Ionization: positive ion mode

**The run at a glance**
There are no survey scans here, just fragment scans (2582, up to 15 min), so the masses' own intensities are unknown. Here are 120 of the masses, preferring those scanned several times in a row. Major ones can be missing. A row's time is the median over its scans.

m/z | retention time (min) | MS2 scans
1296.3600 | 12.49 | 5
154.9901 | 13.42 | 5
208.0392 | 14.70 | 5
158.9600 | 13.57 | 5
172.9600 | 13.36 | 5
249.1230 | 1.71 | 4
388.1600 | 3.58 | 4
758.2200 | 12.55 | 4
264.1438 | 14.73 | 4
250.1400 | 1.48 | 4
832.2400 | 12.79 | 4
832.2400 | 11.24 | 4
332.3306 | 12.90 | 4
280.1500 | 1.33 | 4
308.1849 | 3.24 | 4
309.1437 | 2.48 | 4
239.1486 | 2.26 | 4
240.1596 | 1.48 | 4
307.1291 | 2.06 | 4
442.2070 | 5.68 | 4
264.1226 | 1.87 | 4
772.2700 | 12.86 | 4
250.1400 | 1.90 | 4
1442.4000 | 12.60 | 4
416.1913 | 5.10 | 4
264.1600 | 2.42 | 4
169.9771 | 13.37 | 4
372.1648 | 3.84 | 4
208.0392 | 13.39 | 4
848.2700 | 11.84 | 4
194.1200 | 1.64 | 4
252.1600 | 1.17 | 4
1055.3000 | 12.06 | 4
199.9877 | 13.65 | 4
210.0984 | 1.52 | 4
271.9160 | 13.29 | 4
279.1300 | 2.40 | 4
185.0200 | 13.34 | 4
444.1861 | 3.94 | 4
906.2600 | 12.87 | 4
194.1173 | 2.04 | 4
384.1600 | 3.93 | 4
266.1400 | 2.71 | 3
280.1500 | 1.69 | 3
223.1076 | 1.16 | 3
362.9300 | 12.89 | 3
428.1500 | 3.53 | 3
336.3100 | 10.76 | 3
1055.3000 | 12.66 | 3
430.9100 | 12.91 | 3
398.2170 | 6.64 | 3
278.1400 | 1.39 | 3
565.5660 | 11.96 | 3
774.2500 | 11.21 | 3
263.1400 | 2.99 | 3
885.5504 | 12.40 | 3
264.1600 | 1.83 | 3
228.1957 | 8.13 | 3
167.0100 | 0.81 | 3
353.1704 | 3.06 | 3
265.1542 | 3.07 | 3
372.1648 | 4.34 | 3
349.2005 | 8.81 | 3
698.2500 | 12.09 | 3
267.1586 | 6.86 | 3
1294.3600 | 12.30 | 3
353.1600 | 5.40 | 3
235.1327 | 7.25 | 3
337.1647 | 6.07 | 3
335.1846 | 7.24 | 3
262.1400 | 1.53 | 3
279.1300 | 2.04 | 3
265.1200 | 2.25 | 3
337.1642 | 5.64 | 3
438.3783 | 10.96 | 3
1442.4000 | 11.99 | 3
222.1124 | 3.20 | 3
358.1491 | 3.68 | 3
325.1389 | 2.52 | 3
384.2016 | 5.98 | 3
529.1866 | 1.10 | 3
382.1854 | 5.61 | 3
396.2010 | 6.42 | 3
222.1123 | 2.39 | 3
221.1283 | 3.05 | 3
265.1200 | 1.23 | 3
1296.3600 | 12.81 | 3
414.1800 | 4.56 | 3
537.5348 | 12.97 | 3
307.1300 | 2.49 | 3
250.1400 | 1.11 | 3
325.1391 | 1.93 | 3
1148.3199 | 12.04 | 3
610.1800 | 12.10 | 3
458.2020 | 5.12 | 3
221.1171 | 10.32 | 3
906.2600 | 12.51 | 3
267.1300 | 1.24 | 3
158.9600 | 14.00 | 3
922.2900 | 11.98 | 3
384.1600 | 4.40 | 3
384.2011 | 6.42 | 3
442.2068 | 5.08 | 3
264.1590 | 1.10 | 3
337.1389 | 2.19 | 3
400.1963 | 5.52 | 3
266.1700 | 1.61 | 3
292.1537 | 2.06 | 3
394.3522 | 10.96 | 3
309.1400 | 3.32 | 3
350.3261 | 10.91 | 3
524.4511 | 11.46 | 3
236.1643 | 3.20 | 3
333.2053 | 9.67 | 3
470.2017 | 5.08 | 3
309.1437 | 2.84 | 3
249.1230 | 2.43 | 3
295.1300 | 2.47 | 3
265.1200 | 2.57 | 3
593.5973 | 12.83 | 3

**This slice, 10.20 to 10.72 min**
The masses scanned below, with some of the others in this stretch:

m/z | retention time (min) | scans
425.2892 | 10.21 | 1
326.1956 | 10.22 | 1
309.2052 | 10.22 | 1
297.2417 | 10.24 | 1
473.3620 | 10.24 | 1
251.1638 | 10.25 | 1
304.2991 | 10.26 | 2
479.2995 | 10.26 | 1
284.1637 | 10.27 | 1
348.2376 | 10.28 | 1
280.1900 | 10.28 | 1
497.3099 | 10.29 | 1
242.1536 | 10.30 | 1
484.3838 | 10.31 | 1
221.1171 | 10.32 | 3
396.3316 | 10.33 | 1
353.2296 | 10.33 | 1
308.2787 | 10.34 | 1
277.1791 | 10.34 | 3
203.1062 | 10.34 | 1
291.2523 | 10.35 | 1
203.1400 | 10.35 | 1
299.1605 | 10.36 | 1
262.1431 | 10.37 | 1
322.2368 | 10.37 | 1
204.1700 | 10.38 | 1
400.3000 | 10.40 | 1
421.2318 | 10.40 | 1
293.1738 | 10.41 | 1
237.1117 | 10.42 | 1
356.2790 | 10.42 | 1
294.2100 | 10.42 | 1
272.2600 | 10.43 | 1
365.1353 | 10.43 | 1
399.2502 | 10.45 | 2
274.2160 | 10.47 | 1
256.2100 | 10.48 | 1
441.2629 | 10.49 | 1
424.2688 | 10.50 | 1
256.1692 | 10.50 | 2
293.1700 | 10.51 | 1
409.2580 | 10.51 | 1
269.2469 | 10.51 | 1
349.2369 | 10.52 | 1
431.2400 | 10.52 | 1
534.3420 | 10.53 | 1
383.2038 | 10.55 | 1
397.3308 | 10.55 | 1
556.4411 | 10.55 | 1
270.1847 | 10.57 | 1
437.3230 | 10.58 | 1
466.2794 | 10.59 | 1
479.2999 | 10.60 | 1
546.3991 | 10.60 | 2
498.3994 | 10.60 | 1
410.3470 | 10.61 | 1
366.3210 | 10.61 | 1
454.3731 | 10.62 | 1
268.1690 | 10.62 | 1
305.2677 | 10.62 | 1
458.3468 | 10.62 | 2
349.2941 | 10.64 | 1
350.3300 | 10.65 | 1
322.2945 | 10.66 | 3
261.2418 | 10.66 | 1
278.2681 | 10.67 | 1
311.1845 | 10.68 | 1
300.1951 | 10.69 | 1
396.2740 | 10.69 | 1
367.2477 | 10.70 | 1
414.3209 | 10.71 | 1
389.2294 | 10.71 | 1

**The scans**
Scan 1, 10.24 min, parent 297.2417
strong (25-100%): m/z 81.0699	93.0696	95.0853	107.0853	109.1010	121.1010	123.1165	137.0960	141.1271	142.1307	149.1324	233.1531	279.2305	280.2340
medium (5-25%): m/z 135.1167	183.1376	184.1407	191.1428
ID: Composition C18H33O3+; not identified further. Confidence 1.00.
Annotated peaks:
  279.2305 C18H31O2+
  183.1376 C11H19O2+
  149.1324 C11H17+
  141.1271 C9H17O+
  137.0960 C9H13O+
  135.1167 C10H15+
  123.1165 C9H15+
  121.1010 C9H13+
  109.1010 C8H13+
  107.0853 C8H11+
  95.0853 C7H11+
  93.0696 C7H9+
  81.0699 C6H9+

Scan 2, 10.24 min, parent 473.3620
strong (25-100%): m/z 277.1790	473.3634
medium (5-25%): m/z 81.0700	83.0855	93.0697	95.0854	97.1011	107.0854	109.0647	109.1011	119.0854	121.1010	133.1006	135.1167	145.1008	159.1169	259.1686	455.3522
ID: Composition C30H49O4+; not identified further. Confidence 1.00.
Annotated peaks:
  473.3634 C30H49O4+ precursor
  455.3522 C30H47O3+
  277.1790 C17H25O3+
  259.1686 C17H23O2+
  159.1169 C12H15+
  145.1008 C11H13+
  135.1167 C10H15+
  133.1006 C10H13+
  121.1010 C9H13+
  119.0854 C9H11+
  109.1011 C8H13+
  109.0647 C7H9O+
  107.0854 C8H11+
  97.1011 C7H13+
  95.0854 C7H11+
  93.0697 C7H9+
  83.0855 C6H11+
  81.0700 C6H9+

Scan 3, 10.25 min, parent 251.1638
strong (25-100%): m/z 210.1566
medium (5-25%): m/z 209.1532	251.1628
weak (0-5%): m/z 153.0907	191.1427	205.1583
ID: Composition C15H23O3+; not identified further. Some main peaks are unassigned, so the spectrum may be mixed.

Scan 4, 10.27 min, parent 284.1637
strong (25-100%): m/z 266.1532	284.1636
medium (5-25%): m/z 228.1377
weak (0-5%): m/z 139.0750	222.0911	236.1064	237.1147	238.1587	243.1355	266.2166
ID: C18H22NO2+; most likely C18H21NO2 as [M+H]+. No structure assigned. Confidence 0.90.
Annotated peaks:
  284.1636 C18H22NO2+ precursor
  266.1532 C18H20NO+
  238.1587 C17H20N+
  236.1064 C16H14NO+
  228.1377 C15H18NO+
  222.0911 C15H12NO+
  139.0750 C8H11O2+

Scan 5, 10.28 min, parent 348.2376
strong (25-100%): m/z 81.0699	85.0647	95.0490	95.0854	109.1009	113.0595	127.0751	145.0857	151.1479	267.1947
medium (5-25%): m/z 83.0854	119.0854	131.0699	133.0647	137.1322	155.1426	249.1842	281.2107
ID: Composition C17H34NO6+; not identified further. Confidence 0.90.
Annotated peaks:
  267.1947 C16H27O3+
  249.1842 C16H25O2+
  155.1426 C10H19O+
  151.1479 C11H19+
  145.0857 C7H13O3+
  137.1322 C10H17+
  133.0647 C9H9O+
  131.0699 C6H11O3+
  127.0751 C7H11O2+
  119.0854 C9H11+
  113.0595 C6H9O2+
  109.1009 C8H13+
  95.0854 C7H11+
  95.0490 C6H7O+
  85.0647 C5H9O+
  83.0854 C6H11+
  81.0699 C6H9+

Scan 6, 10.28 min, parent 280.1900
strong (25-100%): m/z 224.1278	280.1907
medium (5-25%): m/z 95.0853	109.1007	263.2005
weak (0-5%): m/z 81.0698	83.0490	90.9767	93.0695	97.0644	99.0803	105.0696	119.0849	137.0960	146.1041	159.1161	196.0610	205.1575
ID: Tentative composition C16H26NO3+. Confidence 0.79.
Annotated peaks:
  280.1907 C16H26NO3+ precursor
  224.1278 C12H18NO3+
  205.1575 C14H21O+
  159.1161 C12H15+
  137.0960 C9H13O+
  119.0849 C9H11+
  109.1007 C8H13+
  105.0696 C8H9+
  99.0803 C6H11O+
  97.0644 C6H9O+
  95.0853 C7H11+
  93.0695 C7H9+
  83.0490 C5H7O+
  81.0698 C6H9+

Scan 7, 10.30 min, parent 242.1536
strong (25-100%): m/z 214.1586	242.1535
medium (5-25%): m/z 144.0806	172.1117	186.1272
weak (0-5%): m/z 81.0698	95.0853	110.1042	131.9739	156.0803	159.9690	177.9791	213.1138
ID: Composition C16H20NO+; not identified further. Confidence 0.99.
Annotated peaks:
  242.1535 C16H20NO+ precursor
  214.1586 C15H20N+
  186.1272 C13H16N+
  172.1117 C12H14N+
  156.0803 C11H10N+
  144.0806 C10H10N+
  95.0853 C7H11+
  81.0698 C6H9+

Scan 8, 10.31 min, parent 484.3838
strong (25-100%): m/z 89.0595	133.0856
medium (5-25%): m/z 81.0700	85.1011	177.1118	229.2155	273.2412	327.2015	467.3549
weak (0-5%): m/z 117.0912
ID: C24H54NO8+; most likely C24H50O8 as [M+NH4]+. No structure assigned. Confidence 0.99. Likely class: Organooxygen compounds.
Annotated peaks:
  327.2015 C14H31O8+
  229.2155 C14H29O2+
  177.1118 C8H17O4+
  133.0856 C6H13O3+
  117.0912 C6H13O2+
  89.0595 C4H9O2+
  85.1011 C6H13+
  81.0700 C6H9+
Chance of each structure for C24H50O8 [M+NH4]+:
  0.50 CCCCCCCCCCOCCOCCOCCOCCOCCOCCOCCO
  0.50 none of these

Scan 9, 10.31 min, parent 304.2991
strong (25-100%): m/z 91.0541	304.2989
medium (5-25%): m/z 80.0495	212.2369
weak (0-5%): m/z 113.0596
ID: [M]+ of C21H38N: Benzododecinium, CCCCCCCCCCCC[N+](C)(C)Cc1ccccc1, or an isomer much like it. Confidence 0.97.
Annotated peaks:
  304.2989 C21H38N+ precursor
  212.2369 C14H30N+
  91.0541 C7H7+
  80.0495 C5H6N+

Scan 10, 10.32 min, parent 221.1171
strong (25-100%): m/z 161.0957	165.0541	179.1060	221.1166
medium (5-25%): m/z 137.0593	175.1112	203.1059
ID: Composition C13H17O3+; not identified further. Confidence 1.00.
Annotated peaks:
  221.1166 C13H17O3+ precursor
  203.1059 C13H15O2+
  179.1060 C11H15O2+
  175.1112 C12H15O+
  165.0541 C9H9O3+
  161.0957 C11H13O+
  137.0593 C8H9O2+

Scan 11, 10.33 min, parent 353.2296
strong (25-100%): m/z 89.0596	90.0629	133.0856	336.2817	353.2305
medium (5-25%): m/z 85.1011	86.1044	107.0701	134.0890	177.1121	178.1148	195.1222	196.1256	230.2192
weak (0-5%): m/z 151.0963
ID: C18H34NaO5+; most likely C18H34O5 as [M+Na]+. No structure assigned. This ion alone may not settle the call. Confidence 0.92.
Annotated peaks:
  353.2305 C18H34NaO5+ precursor
  195.1222 C8H19O5+
  151.0963 C6H15O4+
  107.0701 C4H11O3+
  85.1011 C6H13+

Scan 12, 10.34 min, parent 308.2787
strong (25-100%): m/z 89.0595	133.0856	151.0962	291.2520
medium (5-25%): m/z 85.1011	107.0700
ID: [M+NH4]+ of C16H34O4; a weak lead is 2-[2-(2-decoxyethoxy)ethoxy]ethanol, CCCCCCCCCCOCCOCCOCCO or something close to it. Confidence 0.56.
Annotated peaks:
  291.2520 C16H35O4+
  151.0962 C6H15O4+
  107.0700 C4H11O3+
  85.1011 C6H13+

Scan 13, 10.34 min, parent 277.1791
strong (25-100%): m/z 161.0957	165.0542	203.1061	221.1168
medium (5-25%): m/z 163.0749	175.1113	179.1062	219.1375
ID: Composition C17H25O3+; not identified further. Confidence 1.00.
Annotated peaks:
  221.1168 C13H17O3+
  219.1375 C14H19O2+
  203.1061 C13H15O2+
  179.1062 C11H15O2+
  175.1113 C12H15O+
  165.0542 C9H9O3+
  163.0749 C10H11O2+
  161.0957 C11H13O+
Chance of each structure for C17H24O3 [M+H]+:
  0.10 CC(C)(C)C1=CC(=CC(=O)CO)C=C(C(C)(C)C)C1=O
  0.90 none of these

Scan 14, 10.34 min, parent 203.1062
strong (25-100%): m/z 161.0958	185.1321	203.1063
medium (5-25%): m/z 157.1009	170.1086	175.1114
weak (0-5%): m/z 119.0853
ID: Composition C13H15O2+; not identified further. Confidence 1.00.
Annotated peaks:
  203.1063 C13H15O2+ precursor
  175.1114 C12H15O+
  161.0958 C11H13O+
  157.1009 C12H13+
  119.0853 C9H11+

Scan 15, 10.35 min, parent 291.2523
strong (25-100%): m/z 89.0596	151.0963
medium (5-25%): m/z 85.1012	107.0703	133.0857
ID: Appears at about the same time as scan 12, and together they fit one molecule, C16H34O4, as [M+NH4]+ there and [M+H]+ here. The ion is then C16H35O4+.
Annotated peaks:
  151.0963 C6H15O4+
  107.0703 C4H11O3+
  85.1012 C6H13+

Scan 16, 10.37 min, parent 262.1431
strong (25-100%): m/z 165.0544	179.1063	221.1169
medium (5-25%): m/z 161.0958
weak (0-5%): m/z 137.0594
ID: Composition C15H20NO3+; not identified further. Confidence 0.99.
Annotated peaks:
  221.1169 C13H17O3+
  179.1063 C11H15O2+
  165.0544 C9H9O3+
  161.0958 C11H13O+
  137.0594 C8H9O2+

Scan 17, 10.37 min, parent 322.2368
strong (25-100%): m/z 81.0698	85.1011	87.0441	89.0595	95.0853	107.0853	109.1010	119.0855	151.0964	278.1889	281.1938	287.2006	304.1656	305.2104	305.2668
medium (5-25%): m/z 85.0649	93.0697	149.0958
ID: C19H32NO3+; most likely C19H28O3 as [M+NH4]+. No structure assigned. Confidence 0.93.
Annotated peaks:
  305.2104 C19H29O3+
  287.2006 C19H27O2+
  149.0958 C10H13O+
  119.0855 C9H11+
  109.1010 C8H13+
  107.0853 C8H11+
  95.0853 C7H11+
  93.0697 C7H9+
  87.0441 C4H7O2+
  85.1011 C6H13+
  85.0649 C5H9O+
  81.0698 C6H9+

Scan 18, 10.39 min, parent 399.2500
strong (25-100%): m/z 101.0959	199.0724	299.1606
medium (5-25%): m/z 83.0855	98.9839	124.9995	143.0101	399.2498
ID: C18H39O7P, seen as [M+H]+. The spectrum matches Tri(butoxyethyl)phosphate, CCCCOCCOP(=O)(OCCOCCCC)OCCOCCCC (MSI level 2).
Annotated peaks:
  399.2498 C18H40O7P+ precursor
  299.1606 C12H28O6P+ from *OP(=O)(OCCOCCCC)OCCOCCCC
  199.0724 C6H16O5P+
  143.0101 C2H8O5P+
  124.9995 C2H6O4P+
  101.0959 C6H13O+ from *CCOCCCC
  98.9839 H4O4P+
  83.0855 C6H11+

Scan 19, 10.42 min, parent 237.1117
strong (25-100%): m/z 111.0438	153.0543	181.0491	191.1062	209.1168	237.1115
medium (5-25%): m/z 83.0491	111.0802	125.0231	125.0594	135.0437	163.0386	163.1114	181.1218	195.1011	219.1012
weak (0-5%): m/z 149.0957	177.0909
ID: Composition C13H17O4+; not identified further. Confidence 0.99.
Annotated peaks:
  237.1115 C13H17O4+ precursor
  219.1012 C13H15O3+
  209.1168 C12H17O3+
  195.1011 C11H15O3+
  191.1062 C12H15O2+
  181.1218 C11H17O2+
  181.0491 C9H9O4+
  177.0909 C11H13O2+
  163.1114 C11H15O+
  163.0386 C9H7O3+
  153.0543 C8H9O3+
  149.0957 C10H13O+
  135.0437 C8H7O2+
  125.0594 C7H9O2+
  125.0231 C6H5O3+
  111.0802 C7H11O+
  111.0438 C6H7O2+
  83.0491 C5H7O+

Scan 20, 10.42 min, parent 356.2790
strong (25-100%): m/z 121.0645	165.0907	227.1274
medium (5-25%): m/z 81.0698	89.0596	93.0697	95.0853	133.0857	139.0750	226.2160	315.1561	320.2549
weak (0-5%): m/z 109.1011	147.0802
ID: C20H38NO4+; most likely C20H34O4 as [M+NH4]+. No structure assigned. Confidence 0.95. Likely class: Benzene and substituted derivatives.
Annotated peaks:
  227.1274 C12H19O4+
  226.2160 C14H28NO+
  165.0907 C10H13O2+
  147.0802 C10H11O+
  139.0750 C8H11O2+
  121.0645 C8H9O+
  109.1011 C8H13+
  95.0853 C7H11+
  93.0697 C7H9+
  81.0698 C6H9+
Chance of each structure for C20H34O4 [M+NH4]+:
  0.49 CC(C)(C)CC(C)(C)c1ccc(OCCOCCOCCO)cc1
  0.51 none of these

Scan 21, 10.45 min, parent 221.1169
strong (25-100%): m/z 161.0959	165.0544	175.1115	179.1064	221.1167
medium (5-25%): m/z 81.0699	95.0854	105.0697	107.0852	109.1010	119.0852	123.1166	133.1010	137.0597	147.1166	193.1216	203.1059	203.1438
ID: Composition C13H17O3+; not identified further. Confidence 1.00.
Annotated peaks:
  221.1167 C13H17O3+ precursor
  203.1059 C13H15O2+
  193.1216 C12H17O2+
  179.1064 C11H15O2+
  175.1115 C12H15O+
  165.0544 C9H9O3+
  161.0959 C11H13O+
  147.1166 C11H15+
  137.0597 C8H9O2+
  133.1010 C10H13+
  123.1166 C9H15+
  119.0852 C9H11+
  109.1010 C8H13+
  107.0852 C8H11+
  105.0697 C8H9+
  95.0854 C7H11+
  81.0699 C6H9+

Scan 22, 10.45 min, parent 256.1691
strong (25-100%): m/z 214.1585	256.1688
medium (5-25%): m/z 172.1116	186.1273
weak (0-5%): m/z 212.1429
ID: Composition C17H22NO+; not identified further. Confidence 0.99.
Annotated peaks:
  256.1688 C17H22NO+ precursor
  214.1585 C15H20N+
  212.1429 C15H18N+
  186.1273 C13H16N+
  172.1116 C12H14N+

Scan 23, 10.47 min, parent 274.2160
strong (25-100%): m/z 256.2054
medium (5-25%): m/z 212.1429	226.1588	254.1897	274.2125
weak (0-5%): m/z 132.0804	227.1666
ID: Tentative composition C18H28NO+. Confidence 0.66.
Annotated peaks:
  256.2054 C18H26N+
  226.1588 C16H20N+
  212.1429 C15H18N+
  132.0804 C9H10N+

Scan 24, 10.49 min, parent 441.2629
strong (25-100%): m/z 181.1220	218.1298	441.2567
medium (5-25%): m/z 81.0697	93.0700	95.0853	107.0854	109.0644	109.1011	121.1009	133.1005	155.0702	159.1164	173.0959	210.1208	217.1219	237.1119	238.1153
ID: Composition C27H37O5+; not identified further. Confidence 0.91.
Annotated peaks:
  237.1119 C13H17O4+
  218.1298 C14H18O2+•
  217.1219 C14H17O2+
  181.1220 C11H17O2+
  173.0959 C12H13O+
  159.1164 C12H15+
  155.0702 C8H11O3+
  133.1005 C10H13+
  121.1009 C9H13+
  109.1011 C8H13+
  109.0644 C7H9O+
  107.0854 C8H11+
  95.0853 C7H11+
  93.0700 C7H9+
  81.0697 C6H9+

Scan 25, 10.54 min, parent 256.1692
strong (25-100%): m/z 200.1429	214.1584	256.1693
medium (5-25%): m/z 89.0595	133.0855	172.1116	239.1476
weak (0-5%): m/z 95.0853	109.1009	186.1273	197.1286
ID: Composition C17H22NO+; not identified further. Confidence 0.98.
Annotated peaks:
  256.1693 C17H22NO+ precursor
  214.1584 C15H20N+
  200.1429 C14H18N+
  186.1273 C13H16N+
  172.1116 C12H14N+
  109.1009 C8H13+
  95.0853 C7H11+

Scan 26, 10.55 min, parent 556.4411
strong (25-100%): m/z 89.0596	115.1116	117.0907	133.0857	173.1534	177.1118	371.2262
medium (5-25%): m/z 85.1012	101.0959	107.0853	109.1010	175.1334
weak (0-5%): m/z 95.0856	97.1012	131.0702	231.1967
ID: C28H62NO9+; most likely C28H58O9 as [M+NH4]+. No structure assigned. Confidence 0.99. Likely class: Organooxygen compounds.
Annotated peaks:
  371.2262 C16H35O9+
  177.1118 C8H17O4+
  175.1334 C9H19O3+
  173.1534 C10H21O2+
  133.0857 C6H13O3+
  131.0702 C6H11O3+
  117.0907 C6H13O2+
  115.1116 C7H15O+
  109.1010 C8H13+
  107.0853 C8H11+
  101.0959 C6H13O+
  97.1012 C7H13+
  95.0856 C7H11+
  89.0596 C4H9O2+
  85.1012 C6H13+

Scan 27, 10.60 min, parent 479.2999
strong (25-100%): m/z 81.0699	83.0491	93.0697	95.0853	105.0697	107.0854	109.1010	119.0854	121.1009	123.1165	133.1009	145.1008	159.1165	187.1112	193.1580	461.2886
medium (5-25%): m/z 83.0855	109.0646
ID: Composition C27H43O7+; not identified further. Confidence 1.00.
Annotated peaks:
  461.2886 C27H41O6+
  193.1580 C13H21O+
  187.1112 C13H15O+
  159.1165 C12H15+
  145.1008 C11H13+
  133.1009 C10H13+
  123.1165 C9H15+
  121.1009 C9H13+
  119.0854 C9H11+
  109.1010 C8H13+
  109.0646 C7H9O+
  107.0854 C8H11+
  105.0697 C8H9+
  95.0853 C7H11+
  93.0697 C7H9+
  83.0855 C6H11+
  83.0491 C5H7O+
  81.0699 C6H9+

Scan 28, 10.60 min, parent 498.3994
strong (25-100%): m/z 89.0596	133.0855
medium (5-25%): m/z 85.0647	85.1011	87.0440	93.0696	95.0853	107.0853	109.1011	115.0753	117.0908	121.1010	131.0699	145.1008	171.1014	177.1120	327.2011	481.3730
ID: C25H56NO8+; most likely C25H52O8 as [M+NH4]+. No structure assigned. Confidence 0.95.
Annotated peaks:
  481.3730 C25H53O8+
  327.2011 C14H31O8+
  177.1120 C8H17O4+
  171.1014 C9H15O3+
  145.1008 C11H13+
  133.0855 C6H13O3+
  131.0699 C6H11O3+
  121.1010 C9H13+
  117.0908 C6H13O2+
  115.0753 C6H11O2+
  109.1011 C8H13+
  107.0853 C8H11+
  95.0853 C7H11+
  93.0696 C7H9+
  89.0596 C4H9O2+
  87.0440 C4H7O2+
  85.1011 C6H13+
  85.0647 C5H9O+
Chance of each structure for C25H52O8 [M+NH4]+:
  0.37 CCCCCCCCCCCOCCOCCOCCOCCOCCOCCOCCO
  0.63 none of these

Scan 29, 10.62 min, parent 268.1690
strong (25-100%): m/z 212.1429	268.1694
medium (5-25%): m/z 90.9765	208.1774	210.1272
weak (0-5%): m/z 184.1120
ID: Composition C18H22NO+; not identified further. Confidence 1.00.
Annotated peaks:
  268.1694 C18H22NO+ precursor
  212.1429 C15H18N+
  210.1272 C15H16N+
  184.1120 C13H14N+

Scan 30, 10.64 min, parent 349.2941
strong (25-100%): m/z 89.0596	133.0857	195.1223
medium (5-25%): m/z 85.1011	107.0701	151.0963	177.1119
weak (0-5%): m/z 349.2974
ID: Composition C19H41O5+; not identified further. Confidence 1.00.
Annotated peaks:
  349.2974 C19H41O5+ precursor
  195.1223 C8H19O5+
  151.0963 C6H15O4+
  107.0701 C4H11O3+
  85.1011 C6H13+

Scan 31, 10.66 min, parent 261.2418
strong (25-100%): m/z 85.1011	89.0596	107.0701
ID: Likely 2-(2-undecoxyethoxy)ethanol, CCCCCCCCCCCOCCOCCO or a close isomer (C15H32O3, [M+H]+). Confidence 0.71. Likely class: Organooxygen compounds.
Annotated peaks:
  107.0701 C4H11O3+
  85.1011 C6H13+

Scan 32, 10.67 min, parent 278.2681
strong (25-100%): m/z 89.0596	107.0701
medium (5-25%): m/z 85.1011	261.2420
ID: Comes out with scan 31, and the two masses fit one molecule, C15H32O3, as [M+H]+ there and [M+NH4]+ here. So this ion is probably C15H36NO3+.
Annotated peaks:
  261.2420 C15H33O3+
  107.0701 C4H11O3+
  85.1011 C6H13+
Chance of each structure for C15H32O3 [M+NH4]+:
  0.40 2-(2-undecoxyethoxy)ethanol, CCCCCCCCCCCOCCOCCO
  0.05 2-[2-(9-methyldecoxy)ethoxy]ethanol, CC(C)CCCCCCCCOCCOCCO
  0.55 none of these

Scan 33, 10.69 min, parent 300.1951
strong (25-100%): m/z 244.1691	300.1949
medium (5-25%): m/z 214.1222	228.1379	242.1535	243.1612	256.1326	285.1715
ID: C19H26NO2+; most likely C19H25NO2 as [M+H]+. No structure assigned. Confidence 0.82.
Annotated peaks:
  300.1949 C19H26NO2+ precursor
  285.1715 C18H23NO2+•
  256.1326 C16H18NO2+
  244.1691 C16H22NO+
  243.1612 C16H21NO+•
  242.1535 C16H20NO+
  228.1379 C15H18NO+
  214.1222 C14H16NO+

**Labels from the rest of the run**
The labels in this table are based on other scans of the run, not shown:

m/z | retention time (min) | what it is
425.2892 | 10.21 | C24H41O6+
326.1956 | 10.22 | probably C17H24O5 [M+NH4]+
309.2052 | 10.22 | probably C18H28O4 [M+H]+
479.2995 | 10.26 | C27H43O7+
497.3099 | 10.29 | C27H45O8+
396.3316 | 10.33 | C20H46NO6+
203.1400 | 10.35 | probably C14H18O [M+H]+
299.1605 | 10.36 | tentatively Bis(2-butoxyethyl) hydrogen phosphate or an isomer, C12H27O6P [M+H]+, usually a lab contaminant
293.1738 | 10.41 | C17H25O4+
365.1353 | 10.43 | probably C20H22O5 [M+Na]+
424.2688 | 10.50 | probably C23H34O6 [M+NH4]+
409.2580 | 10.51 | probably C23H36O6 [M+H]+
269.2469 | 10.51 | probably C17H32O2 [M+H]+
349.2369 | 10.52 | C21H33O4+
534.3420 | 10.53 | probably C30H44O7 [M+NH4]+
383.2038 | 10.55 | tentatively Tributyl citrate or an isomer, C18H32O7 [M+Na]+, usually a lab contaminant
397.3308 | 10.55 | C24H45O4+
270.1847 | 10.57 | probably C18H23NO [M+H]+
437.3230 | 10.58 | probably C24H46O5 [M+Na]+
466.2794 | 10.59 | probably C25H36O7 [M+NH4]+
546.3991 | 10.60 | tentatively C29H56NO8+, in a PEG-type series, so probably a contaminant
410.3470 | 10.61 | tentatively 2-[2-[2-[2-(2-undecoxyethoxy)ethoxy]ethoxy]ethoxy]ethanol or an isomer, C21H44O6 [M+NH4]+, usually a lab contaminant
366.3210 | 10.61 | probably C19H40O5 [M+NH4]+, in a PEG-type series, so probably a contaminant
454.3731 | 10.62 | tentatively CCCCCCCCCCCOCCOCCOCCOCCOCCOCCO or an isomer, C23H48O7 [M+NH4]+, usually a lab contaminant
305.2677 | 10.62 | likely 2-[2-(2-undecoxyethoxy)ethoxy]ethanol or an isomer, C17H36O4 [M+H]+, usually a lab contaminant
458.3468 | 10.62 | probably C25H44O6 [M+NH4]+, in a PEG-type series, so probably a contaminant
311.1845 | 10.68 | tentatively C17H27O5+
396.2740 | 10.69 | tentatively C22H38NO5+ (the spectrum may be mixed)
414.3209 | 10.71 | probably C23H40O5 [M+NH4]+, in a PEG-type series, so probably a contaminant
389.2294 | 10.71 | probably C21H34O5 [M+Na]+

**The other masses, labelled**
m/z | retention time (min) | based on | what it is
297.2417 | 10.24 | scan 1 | C18H33O3+
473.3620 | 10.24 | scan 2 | C30H49O4+
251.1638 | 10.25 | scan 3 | probably C15H23O3+ (the spectrum may be mixed)
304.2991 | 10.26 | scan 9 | Benzododecinium or an isomer, C21H38N [M]+, usually a lab contaminant
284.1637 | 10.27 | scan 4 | probably C18H21NO2 [M+H]+
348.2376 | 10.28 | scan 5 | C17H34NO6+
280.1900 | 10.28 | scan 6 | tentatively C16H26NO3+
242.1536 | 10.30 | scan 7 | C16H20NO+
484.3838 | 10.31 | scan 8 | probably C24H50O8 [M+NH4]+
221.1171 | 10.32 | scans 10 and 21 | C13H17O3+
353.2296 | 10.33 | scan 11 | probably C18H34O5 [M+Na]+
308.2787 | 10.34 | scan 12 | tentatively 2-[2-(2-decoxyethoxy)ethoxy]ethanol or an isomer, C16H34O4 [M+NH4]+, usually a lab contaminant
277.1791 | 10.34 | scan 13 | C17H25O3+
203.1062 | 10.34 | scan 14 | C13H15O2+
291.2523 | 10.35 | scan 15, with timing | probably [M+H]+ of the molecule that gives 308.2787 (tentatively 2-[2-(2-decoxyethoxy)ethoxy]ethanol or an isomer), usually a lab contaminant
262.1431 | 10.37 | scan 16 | C15H20NO3+
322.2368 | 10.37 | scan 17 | probably C19H28O3 [M+NH4]+
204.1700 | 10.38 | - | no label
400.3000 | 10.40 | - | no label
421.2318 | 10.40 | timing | probably [M+Na]+ of the molecule that gives 399.2502 (putatively Tri(butoxyethyl)phosphate), usually a lab contaminant
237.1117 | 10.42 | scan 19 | C13H17O4+
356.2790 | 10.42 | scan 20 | probably C20H34O4 [M+NH4]+
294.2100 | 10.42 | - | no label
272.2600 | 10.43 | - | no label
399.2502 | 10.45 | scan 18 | putatively Tri(butoxyethyl)phosphate, C18H39O7P [M+H]+, usually a lab contaminant
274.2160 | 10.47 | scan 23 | tentatively C18H28NO+
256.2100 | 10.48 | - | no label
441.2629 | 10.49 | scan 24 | C27H37O5+
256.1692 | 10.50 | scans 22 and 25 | C17H22NO+
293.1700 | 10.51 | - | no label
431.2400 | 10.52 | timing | probably [M+Na]+ of the molecule that gives 409.2580 (C23H36O6)
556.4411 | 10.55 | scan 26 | probably C28H58O9 [M+NH4]+, in a PEG-type series, so probably a contaminant
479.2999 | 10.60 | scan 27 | C27H43O7+
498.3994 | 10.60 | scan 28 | probably C25H52O8 [M+NH4]+, in a PEG-type series, so probably a contaminant
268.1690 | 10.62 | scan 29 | C18H22NO+
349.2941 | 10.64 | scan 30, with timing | probably [M+H]+ of the molecule that gives 366.3210 (C19H40O5), in a PEG-type series, so probably a contaminant
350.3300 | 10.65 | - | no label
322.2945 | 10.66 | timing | probably [M+NH4]+ of the molecule that gives 305.2677 (likely 2-[2-(2-undecoxyethoxy)ethoxy]ethanol or an isomer), usually a lab contaminant
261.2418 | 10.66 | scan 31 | likely 2-(2-undecoxyethoxy)ethanol or an isomer, C15H32O3 [M+H]+, usually a lab contaminant
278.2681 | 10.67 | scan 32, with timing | probably [M+NH4]+ of the molecule that gives 261.2418 (likely 2-(2-undecoxyethoxy)ethanol or an isomer), usually a lab contaminant
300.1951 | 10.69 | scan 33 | probably C19H25NO2 [M+H]+
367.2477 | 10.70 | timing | probably [M+H]+ of the molecule that gives 389.2294 (C21H34O5)

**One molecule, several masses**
- At 10.34 min, 2 masses probably come from one molecule, tentatively 2-[2-(2-decoxyethoxy)ethoxy]ethanol or an isomer (C16H34O4), usually a lab contaminant: 308.2787 [M+NH4]+ and 291.2523 [M+H]+.
- At 10.45 min, 2 masses probably come from one molecule, putatively Tri(butoxyethyl)phosphate (C18H39O7P), usually a lab contaminant: 399.2502 [M+H]+ and 421.2318 [M+Na]+.
- At 10.51 min, 2 masses probably come from one molecule, C23H36O6: 409.2580 [M+H]+ and 431.2400 [M+Na]+.
- At 10.61 min, 2 masses probably come from one molecule, C19H40O5, in a PEG-type series, so probably a contaminant: 366.3210 [M+NH4]+ and 349.2941 [M+H]+.
- At 10.62 min, 2 masses probably come from one molecule, likely 2-[2-(2-undecoxyethoxy)ethoxy]ethanol or an isomer (C17H36O4), usually a lab contaminant: 305.2677 [M+H]+ and 322.2945 [M+NH4]+.
- At 10.66 min, 2 masses probably come from one molecule, likely 2-(2-undecoxyethoxy)ethanol or an isomer (C15H32O3), usually a lab contaminant: 261.2418 [M+H]+ and 278.2681 [M+NH4]+.
- At 10.71 min, 2 masses probably come from one molecule, C21H34O5: 389.2294 [M+Na]+ and 367.2477 [M+H]+.